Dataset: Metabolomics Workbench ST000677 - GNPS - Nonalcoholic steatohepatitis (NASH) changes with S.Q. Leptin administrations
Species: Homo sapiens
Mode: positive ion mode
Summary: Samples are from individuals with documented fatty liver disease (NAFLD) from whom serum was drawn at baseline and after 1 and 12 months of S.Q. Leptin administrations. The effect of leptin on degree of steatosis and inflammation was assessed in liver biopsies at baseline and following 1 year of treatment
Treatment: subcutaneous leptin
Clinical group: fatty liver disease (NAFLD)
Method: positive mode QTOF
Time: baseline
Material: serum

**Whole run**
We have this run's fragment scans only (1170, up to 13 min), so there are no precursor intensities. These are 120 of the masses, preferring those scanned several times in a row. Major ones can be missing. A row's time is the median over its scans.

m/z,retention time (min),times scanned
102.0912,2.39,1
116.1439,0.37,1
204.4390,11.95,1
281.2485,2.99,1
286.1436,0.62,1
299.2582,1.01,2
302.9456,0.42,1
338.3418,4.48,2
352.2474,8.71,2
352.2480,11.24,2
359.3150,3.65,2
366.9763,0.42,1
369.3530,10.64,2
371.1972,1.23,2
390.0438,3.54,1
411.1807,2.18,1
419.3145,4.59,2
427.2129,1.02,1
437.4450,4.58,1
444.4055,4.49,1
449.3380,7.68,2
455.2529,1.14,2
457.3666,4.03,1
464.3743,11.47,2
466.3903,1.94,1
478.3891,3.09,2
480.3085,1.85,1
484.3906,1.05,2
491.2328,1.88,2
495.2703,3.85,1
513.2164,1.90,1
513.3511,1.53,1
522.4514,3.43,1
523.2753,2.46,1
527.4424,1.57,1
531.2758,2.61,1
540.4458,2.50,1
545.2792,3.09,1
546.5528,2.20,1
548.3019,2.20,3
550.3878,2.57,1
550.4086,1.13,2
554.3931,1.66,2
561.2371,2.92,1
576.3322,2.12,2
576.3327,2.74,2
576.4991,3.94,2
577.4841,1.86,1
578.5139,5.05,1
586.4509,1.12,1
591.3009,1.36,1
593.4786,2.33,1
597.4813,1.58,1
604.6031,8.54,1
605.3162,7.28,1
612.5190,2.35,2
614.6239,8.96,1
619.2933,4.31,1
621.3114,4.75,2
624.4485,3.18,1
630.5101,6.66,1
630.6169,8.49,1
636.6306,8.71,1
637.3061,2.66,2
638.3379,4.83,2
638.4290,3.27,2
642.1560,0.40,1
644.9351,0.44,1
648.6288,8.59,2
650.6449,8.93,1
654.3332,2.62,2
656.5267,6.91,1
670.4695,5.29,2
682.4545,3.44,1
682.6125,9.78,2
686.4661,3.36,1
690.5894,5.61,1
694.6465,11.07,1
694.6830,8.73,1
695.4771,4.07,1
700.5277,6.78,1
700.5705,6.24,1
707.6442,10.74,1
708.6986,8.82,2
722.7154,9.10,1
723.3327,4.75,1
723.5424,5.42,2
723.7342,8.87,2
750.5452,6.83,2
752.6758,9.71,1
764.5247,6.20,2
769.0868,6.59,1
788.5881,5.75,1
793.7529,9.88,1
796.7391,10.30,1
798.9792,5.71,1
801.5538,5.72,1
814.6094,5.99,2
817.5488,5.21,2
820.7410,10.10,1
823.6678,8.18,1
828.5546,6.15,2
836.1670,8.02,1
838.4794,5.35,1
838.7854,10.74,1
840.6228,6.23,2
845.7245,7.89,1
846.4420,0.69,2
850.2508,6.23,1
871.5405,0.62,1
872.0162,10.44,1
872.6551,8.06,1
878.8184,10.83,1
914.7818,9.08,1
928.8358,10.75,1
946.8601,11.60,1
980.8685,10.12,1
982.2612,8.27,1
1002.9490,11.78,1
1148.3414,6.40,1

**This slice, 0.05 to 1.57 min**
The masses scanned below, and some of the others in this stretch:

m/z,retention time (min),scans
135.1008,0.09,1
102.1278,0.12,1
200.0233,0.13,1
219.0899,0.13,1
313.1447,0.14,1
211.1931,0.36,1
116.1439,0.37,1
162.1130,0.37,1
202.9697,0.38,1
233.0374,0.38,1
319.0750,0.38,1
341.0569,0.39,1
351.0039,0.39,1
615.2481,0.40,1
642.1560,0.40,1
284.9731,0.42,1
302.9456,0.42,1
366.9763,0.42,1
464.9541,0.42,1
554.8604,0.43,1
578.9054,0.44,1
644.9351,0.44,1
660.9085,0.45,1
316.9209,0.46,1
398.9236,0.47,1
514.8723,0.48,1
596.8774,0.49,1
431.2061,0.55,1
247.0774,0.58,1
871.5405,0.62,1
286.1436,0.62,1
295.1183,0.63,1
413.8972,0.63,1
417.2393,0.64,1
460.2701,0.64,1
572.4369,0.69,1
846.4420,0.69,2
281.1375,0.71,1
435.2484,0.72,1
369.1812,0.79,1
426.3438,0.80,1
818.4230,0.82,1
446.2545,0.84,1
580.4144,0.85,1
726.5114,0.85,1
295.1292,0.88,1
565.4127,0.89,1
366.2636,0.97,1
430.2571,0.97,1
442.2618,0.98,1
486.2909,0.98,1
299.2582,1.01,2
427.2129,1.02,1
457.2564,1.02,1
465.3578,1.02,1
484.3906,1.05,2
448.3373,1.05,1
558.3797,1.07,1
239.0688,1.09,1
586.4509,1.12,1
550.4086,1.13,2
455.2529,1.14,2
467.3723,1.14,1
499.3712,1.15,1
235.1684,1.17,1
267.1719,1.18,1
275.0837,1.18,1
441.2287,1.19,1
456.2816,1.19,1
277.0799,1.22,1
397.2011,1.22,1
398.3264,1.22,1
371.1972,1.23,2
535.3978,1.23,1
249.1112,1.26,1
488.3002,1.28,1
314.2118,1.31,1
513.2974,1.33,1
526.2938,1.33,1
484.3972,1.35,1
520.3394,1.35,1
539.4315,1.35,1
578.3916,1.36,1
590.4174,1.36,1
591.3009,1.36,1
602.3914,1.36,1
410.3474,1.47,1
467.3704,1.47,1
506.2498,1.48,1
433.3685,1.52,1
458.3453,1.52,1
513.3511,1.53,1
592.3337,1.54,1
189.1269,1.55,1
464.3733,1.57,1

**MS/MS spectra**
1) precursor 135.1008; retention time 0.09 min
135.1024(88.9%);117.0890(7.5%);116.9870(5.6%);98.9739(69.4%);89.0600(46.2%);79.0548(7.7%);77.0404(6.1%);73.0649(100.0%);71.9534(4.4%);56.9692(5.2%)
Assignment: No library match. No confident formula. By mass alone: 89.0600 C4H9O2+.

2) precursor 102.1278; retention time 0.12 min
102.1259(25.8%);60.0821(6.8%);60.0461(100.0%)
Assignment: Tentative composition C6H16N+. Some main peaks are unassigned, so the spectrum may be mixed.

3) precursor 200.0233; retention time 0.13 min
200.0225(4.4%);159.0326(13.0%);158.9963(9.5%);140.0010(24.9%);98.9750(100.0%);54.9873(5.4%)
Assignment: Likely calcium adduct ion: CaC6H10NO4+.

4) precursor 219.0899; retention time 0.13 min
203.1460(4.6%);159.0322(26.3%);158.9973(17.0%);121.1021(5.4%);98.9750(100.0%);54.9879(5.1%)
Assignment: Likely metal adduct ion.

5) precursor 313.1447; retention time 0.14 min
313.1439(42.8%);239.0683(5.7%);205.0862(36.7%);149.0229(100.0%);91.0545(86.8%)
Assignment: [M+H]+ of C19H20O4; probably Benzyl butyl phthalate, CCCCOC(=O)c1ccccc1C(=O)OCc1ccccc1 or a near isomer.
Chance of each structure for C19H20O4 [M+H]+:
Benzyl butyl phthalate, CCCCOC(=O)c1ccccc1C(=O)OCc1ccccc1: 0.45
other: 0.55
Peak assignments:
91.0545 = C7H7+
149.0229 = C8H5O3+
205.0862 = C12H13O3+
313.1439 = C19H21O4+ (precursor)

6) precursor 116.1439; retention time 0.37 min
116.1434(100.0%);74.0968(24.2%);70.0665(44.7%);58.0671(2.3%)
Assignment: Tentative composition C7H18N+.

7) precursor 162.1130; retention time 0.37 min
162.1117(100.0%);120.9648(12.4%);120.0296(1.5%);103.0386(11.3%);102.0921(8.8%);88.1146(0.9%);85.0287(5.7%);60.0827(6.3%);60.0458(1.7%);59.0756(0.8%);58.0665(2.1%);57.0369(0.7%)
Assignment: The ion is C7H16NO3+. Likely class: Organonitrogen compounds.
Peak assignments:
85.0287 = C4H5O2+
102.0921 = C5H12NO+
103.0386 = C4H7O3+
162.1117 = C7H16NO3+ (precursor)

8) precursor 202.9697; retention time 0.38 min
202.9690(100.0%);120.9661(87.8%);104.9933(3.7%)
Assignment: Likely salt cluster ion: C2H6O6PNa2+.

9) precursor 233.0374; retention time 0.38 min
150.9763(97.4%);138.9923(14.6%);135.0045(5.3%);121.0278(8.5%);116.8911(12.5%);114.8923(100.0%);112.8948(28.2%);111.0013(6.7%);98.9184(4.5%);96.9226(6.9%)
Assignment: Likely inorganic or metal-containing ion.

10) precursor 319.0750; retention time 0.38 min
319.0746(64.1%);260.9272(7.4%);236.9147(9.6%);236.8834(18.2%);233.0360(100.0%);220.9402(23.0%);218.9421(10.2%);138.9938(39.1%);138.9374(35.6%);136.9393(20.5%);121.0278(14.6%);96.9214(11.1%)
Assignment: [M+H]+ of C17H15ClO4; best candidate, uncertain: Fenofibric acid, CC(C)(Oc1ccc(C(=O)c2ccc(Cl)cc2)cc1)C(=O)O.
Chance of each structure for C17H15ClO4 [M+H]+:
Fenofibric acid, CC(C)(Oc1ccc(C(=O)c2ccc(Cl)cc2)cc1)C(=O)O: 0.69
other: 0.31
Peak assignments:
121.0278 = C7H5O2+
138.9938 = C7H4ClO+
233.0360 = C13H10ClO2+
319.0746 = C17H16ClO4+ (precursor)

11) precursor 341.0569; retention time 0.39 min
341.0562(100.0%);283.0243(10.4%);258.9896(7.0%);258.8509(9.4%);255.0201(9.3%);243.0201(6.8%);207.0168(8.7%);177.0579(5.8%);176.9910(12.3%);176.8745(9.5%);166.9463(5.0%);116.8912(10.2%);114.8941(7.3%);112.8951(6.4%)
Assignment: Elutes with scan 10, and together they fit one molecule, C17H15ClO4, as [M+H]+ there and [M+Na]+ here. The ion is then C17H15ClNaO4+.

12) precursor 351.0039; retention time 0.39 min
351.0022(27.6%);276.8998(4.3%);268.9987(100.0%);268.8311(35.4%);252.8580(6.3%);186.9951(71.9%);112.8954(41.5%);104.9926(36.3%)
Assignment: Likely salt cluster ion: C8H12O8Na5+.

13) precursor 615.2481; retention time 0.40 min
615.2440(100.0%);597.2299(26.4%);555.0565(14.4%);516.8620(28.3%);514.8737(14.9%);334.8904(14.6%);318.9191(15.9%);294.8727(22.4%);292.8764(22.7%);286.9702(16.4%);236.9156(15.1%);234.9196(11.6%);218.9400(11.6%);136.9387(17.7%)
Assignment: Tentative composition C33H35N4O8+. This scan alone may not settle the call.

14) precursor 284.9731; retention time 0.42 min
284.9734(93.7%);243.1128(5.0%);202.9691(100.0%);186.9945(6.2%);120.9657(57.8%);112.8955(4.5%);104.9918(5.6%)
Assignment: Likely inorganic or metal-containing ion.

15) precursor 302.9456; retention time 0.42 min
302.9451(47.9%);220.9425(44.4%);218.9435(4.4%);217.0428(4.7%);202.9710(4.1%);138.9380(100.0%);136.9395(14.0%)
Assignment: Likely inorganic or metal-containing ion.

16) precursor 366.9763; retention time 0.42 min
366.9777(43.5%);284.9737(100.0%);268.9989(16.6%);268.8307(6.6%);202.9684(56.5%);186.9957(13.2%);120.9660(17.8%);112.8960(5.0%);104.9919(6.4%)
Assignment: Likely inorganic or metal-containing ion.

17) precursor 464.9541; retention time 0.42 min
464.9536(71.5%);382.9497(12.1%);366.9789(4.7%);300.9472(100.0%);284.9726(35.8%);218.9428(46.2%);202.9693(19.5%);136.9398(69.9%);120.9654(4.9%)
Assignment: Likely inorganic or metal-containing ion.

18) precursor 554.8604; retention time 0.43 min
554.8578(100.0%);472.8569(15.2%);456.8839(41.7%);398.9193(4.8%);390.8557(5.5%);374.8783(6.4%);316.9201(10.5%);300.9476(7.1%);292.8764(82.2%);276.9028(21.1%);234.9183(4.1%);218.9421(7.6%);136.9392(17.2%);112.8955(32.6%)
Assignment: Likely inorganic or metal-containing ion.

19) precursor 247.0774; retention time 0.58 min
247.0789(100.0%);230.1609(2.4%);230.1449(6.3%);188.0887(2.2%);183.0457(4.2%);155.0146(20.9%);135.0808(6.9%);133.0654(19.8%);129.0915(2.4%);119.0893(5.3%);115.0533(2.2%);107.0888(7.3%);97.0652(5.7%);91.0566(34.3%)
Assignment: Tentative composition C14H15O2S+.

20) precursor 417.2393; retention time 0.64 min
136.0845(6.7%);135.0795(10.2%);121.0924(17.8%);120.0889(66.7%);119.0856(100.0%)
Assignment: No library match. Ranked ion formulas (unconfirmed): C23H33N2O5+, score 0.22. By mass alone: 119.0856 C9H11+.

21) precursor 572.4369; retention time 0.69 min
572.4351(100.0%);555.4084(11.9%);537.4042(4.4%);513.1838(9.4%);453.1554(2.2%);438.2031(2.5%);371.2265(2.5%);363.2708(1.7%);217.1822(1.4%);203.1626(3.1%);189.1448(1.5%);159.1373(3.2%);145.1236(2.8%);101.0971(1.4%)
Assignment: Tentative composition C28H62NO10+. This spectrum alone may not be enough to confirm it.

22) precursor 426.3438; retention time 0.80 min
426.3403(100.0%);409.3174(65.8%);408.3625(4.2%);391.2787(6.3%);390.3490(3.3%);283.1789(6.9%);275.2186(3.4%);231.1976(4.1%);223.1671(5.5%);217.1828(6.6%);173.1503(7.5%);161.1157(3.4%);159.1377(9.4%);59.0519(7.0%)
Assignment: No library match. No confident formula. Neutral losses: NH3 to 409.3174.

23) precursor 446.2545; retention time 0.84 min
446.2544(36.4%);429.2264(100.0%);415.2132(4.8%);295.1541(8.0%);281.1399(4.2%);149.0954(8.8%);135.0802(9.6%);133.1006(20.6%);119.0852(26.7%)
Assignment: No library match. Ranked ion formulas (unconfirmed): C25H36NO6+, score 0.78. Top candidate: [M+NH4]+ of C25H32O6. If C25H36NO6+: fragments: 429.2264 C25H33O6+, 415.2132 C24H31O6+, 295.1541 C16H23O5+, 281.1399 C15H21O5+, 149.0954 C10H13O+, 135.0802 C9H11O+, 133.1006 C10H13+, 119.0852 C9H11+. Neutral losses: NH3 to 429.2264.

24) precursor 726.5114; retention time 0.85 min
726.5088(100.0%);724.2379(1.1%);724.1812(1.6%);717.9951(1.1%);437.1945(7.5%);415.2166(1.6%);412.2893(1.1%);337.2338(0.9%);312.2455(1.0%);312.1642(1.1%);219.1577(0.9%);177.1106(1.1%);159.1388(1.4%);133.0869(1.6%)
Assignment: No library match. No confident formula. By mass alone: 159.1388 C9H19O2+, 133.0869 C6H13O3+.

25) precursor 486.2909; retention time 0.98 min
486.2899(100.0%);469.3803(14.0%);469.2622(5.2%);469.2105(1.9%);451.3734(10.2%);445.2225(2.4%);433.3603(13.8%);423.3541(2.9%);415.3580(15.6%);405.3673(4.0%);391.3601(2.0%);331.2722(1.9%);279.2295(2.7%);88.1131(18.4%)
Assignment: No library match. No confident formula. Neutral losses: NH3 to 469.2622. By mass alone: 88.1131 C5H14N+.

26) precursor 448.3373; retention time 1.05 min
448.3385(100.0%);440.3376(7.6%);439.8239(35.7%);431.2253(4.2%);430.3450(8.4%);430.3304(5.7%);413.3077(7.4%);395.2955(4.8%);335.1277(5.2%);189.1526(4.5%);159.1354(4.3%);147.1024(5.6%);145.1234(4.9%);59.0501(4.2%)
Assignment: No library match. No confident formula. By mass alone: 147.1024 C7H15O3+, 145.1234 C8H17O2+, 59.0501 C3H7O+.

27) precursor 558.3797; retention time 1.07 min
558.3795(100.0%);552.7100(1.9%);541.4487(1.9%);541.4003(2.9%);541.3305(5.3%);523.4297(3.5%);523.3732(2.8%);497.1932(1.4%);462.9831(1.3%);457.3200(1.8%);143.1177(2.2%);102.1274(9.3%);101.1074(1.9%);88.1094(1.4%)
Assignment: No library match. No confident formula. By mass alone: 102.1274 C6H16N+, 101.1074 C5H13N2+.

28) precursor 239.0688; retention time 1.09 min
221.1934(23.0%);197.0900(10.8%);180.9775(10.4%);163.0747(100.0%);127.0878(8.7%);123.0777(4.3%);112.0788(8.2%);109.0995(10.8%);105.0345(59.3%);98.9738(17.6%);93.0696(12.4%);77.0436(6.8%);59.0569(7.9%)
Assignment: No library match. Ranked ion formulas (unconfirmed): C10H12ClN4O+, score 0.09. By mass alone: 93.0696 C7H9+.

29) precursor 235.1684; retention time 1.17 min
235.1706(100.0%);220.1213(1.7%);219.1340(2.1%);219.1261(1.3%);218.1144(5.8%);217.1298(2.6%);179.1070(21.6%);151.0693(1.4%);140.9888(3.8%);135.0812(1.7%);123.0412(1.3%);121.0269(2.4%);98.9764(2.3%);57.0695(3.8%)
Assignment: Likely 3,5-Ditert-butyl-4-hydroxybenzaldehyde, CC(C)(C)c1cc(C=O)cc(C(C)(C)C)c1O (C15H22O2, [M+H]+).
Chance of each structure for C15H22O2 [M+H]+:
3,5-Ditert-butyl-4-hydroxybenzaldehyde, CC(C)(C)c1cc(C=O)cc(C(C)(C)C)c1O: 0.82
3,5-Di-tert-butylsalicylaldehyde, CC(C)(C)c1cc(C=O)c(O)c(C(C)(C)C)c1: 0.06
other: 0.12
Peak assignments:
57.0695 = C4H9+ (piece *C(C)(C)C)
135.0812 = C9H11O+
179.1070 = C11H15O2+ (piece *c1cc(C=O)cc(C(C)(C)C)c1O)
235.1706 = C15H23O2+ (precursor)

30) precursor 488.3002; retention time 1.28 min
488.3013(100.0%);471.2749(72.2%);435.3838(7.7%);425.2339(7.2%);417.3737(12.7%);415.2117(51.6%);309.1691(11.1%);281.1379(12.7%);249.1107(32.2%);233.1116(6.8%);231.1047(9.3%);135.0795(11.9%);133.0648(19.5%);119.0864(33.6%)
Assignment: Tentative composition C28H42NO6+.
Peak assignments:
119.0864 = C9H11+
133.0648 = C9H9O+
135.0795 = C9H11O+
231.1047 = C17H13N+•
249.1107 = C14H17O4+
281.1379 = C15H21O5+
309.1691 = C17H25O5+
415.2117 = C24H31O6+
425.2339 = C26H33O5+
471.2749 = C28H39O6+
488.3013 = C28H42NO6+ (precursor)

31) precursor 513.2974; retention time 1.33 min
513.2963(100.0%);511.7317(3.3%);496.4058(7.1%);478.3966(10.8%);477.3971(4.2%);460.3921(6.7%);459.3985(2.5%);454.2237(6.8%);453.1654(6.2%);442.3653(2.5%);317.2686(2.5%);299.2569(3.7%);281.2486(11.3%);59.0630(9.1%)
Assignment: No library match. No confident formula. Neutral losses: C3H9N to 454.2237.

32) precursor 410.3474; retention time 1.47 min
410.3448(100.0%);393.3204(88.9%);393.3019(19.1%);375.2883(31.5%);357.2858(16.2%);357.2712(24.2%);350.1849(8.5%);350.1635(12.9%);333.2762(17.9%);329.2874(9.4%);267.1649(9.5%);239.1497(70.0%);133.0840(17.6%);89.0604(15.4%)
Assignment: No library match. No confident formula. Neutral losses: NH3 to 393.3204. By mass alone: 89.0604 C4H9O2+.

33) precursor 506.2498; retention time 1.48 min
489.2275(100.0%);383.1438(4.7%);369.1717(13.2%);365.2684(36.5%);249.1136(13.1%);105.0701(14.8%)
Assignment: Tentative composition C30H36NO6+.
Peak assignments:
105.0701 = C8H9+
249.1136 = C14H17O4+
369.1717 = C22H25O5+
489.2275 = C30H33O6+

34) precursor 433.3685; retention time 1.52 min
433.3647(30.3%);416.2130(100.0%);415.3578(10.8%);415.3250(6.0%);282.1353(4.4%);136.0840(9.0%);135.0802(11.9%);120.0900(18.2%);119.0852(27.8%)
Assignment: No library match. No confident formula. Neutral losses: H2O to 415.3578. By mass alone: 119.0852 C9H11+.

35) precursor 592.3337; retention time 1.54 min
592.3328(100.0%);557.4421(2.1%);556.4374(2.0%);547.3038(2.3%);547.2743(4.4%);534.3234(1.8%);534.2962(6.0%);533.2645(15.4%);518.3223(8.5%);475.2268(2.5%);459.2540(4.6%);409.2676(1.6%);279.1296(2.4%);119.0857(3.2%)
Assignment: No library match. No confident formula. Neutral losses: C2H7N to 547.2743. By mass alone: 119.0857 C9H11+.

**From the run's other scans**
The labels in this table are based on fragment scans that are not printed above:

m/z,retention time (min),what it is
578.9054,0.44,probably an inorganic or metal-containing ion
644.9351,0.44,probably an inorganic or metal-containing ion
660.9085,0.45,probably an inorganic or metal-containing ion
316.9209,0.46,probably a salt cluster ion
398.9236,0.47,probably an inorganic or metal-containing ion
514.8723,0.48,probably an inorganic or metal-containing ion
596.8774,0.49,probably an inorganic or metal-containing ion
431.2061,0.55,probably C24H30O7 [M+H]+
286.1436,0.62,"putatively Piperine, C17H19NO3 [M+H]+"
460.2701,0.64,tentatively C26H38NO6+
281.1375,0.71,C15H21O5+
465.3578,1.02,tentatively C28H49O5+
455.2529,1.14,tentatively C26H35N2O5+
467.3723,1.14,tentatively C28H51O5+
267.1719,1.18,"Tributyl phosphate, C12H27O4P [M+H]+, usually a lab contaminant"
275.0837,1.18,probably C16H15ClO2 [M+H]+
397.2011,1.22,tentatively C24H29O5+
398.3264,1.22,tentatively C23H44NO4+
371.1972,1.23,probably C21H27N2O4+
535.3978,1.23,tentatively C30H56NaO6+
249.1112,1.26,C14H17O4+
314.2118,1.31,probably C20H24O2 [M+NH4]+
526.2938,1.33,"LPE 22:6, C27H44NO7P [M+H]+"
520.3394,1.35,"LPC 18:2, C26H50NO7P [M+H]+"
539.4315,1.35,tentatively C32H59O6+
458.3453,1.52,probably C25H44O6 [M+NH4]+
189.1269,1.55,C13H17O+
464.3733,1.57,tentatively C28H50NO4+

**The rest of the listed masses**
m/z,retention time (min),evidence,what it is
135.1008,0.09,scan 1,unlabelled
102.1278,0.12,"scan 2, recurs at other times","tentatively C6H16N+ (the spectrum may be mixed) (perhaps background, or a peak's tail)"
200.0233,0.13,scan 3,probably a calcium adduct ion
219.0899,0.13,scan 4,probably a metal adduct ion
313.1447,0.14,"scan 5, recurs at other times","likely Benzyl butyl phthalate or an isomer, C19H20O4 [M+H]+, usually a lab contaminant (perhaps background, or a peak's tail)"
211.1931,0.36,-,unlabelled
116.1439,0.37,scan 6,tentatively C7H18N+
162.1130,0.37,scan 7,C7H16NO3+
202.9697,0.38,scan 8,probably a salt cluster ion
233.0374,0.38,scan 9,probably an inorganic or metal-containing ion
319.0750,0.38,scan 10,"tentatively Fenofibric acid, C17H15ClO4 [M+H]+"
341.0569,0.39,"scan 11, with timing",probably [M+Na]+ of the molecule that gives 319.0750 (tentatively Fenofibric acid)
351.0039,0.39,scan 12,probably a salt cluster ion
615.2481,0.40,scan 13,tentatively C33H35N4O8+
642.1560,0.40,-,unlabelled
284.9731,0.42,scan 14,probably an inorganic or metal-containing ion
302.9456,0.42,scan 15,probably an inorganic or metal-containing ion
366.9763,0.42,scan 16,probably an inorganic or metal-containing ion
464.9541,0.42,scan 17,probably an inorganic or metal-containing ion
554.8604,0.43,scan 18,probably an inorganic or metal-containing ion
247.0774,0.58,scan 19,tentatively C14H15O2S+
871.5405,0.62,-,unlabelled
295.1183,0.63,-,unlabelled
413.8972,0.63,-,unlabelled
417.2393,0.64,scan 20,unlabelled
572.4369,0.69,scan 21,tentatively C28H62NO10+
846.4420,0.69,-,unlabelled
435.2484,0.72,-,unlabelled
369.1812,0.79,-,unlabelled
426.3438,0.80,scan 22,unlabelled
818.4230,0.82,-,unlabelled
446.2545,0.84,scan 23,unlabelled
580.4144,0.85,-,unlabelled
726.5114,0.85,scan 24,unlabelled
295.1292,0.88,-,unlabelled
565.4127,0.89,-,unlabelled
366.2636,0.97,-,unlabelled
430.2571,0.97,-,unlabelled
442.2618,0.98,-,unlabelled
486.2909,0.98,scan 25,unlabelled
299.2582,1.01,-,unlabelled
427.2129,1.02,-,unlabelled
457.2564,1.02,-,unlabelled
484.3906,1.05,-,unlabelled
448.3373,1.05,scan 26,unlabelled
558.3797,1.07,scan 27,unlabelled
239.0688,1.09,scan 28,unlabelled
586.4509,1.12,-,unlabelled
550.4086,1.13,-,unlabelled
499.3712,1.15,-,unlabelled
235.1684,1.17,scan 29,"likely 3,5-Ditert-butyl-4-hydroxybenzaldehyde, C15H22O2 [M+H]+, usually a lab contaminant"
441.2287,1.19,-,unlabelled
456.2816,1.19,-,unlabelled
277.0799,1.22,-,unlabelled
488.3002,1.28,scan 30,tentatively C28H42NO6+
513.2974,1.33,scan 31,unlabelled
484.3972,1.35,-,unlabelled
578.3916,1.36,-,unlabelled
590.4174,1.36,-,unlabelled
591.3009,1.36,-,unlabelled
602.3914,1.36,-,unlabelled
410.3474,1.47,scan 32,unlabelled
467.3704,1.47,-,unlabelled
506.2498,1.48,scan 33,tentatively C30H36NO6+
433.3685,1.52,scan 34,unlabelled
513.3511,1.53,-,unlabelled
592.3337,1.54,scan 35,unlabelled

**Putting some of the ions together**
- At 0.38 min, 2 masses probably come from one molecule, tentatively Fenofibric acid (C17H15ClO4): 319.0750 [M+H]+ and 341.0569 [M+Na]+.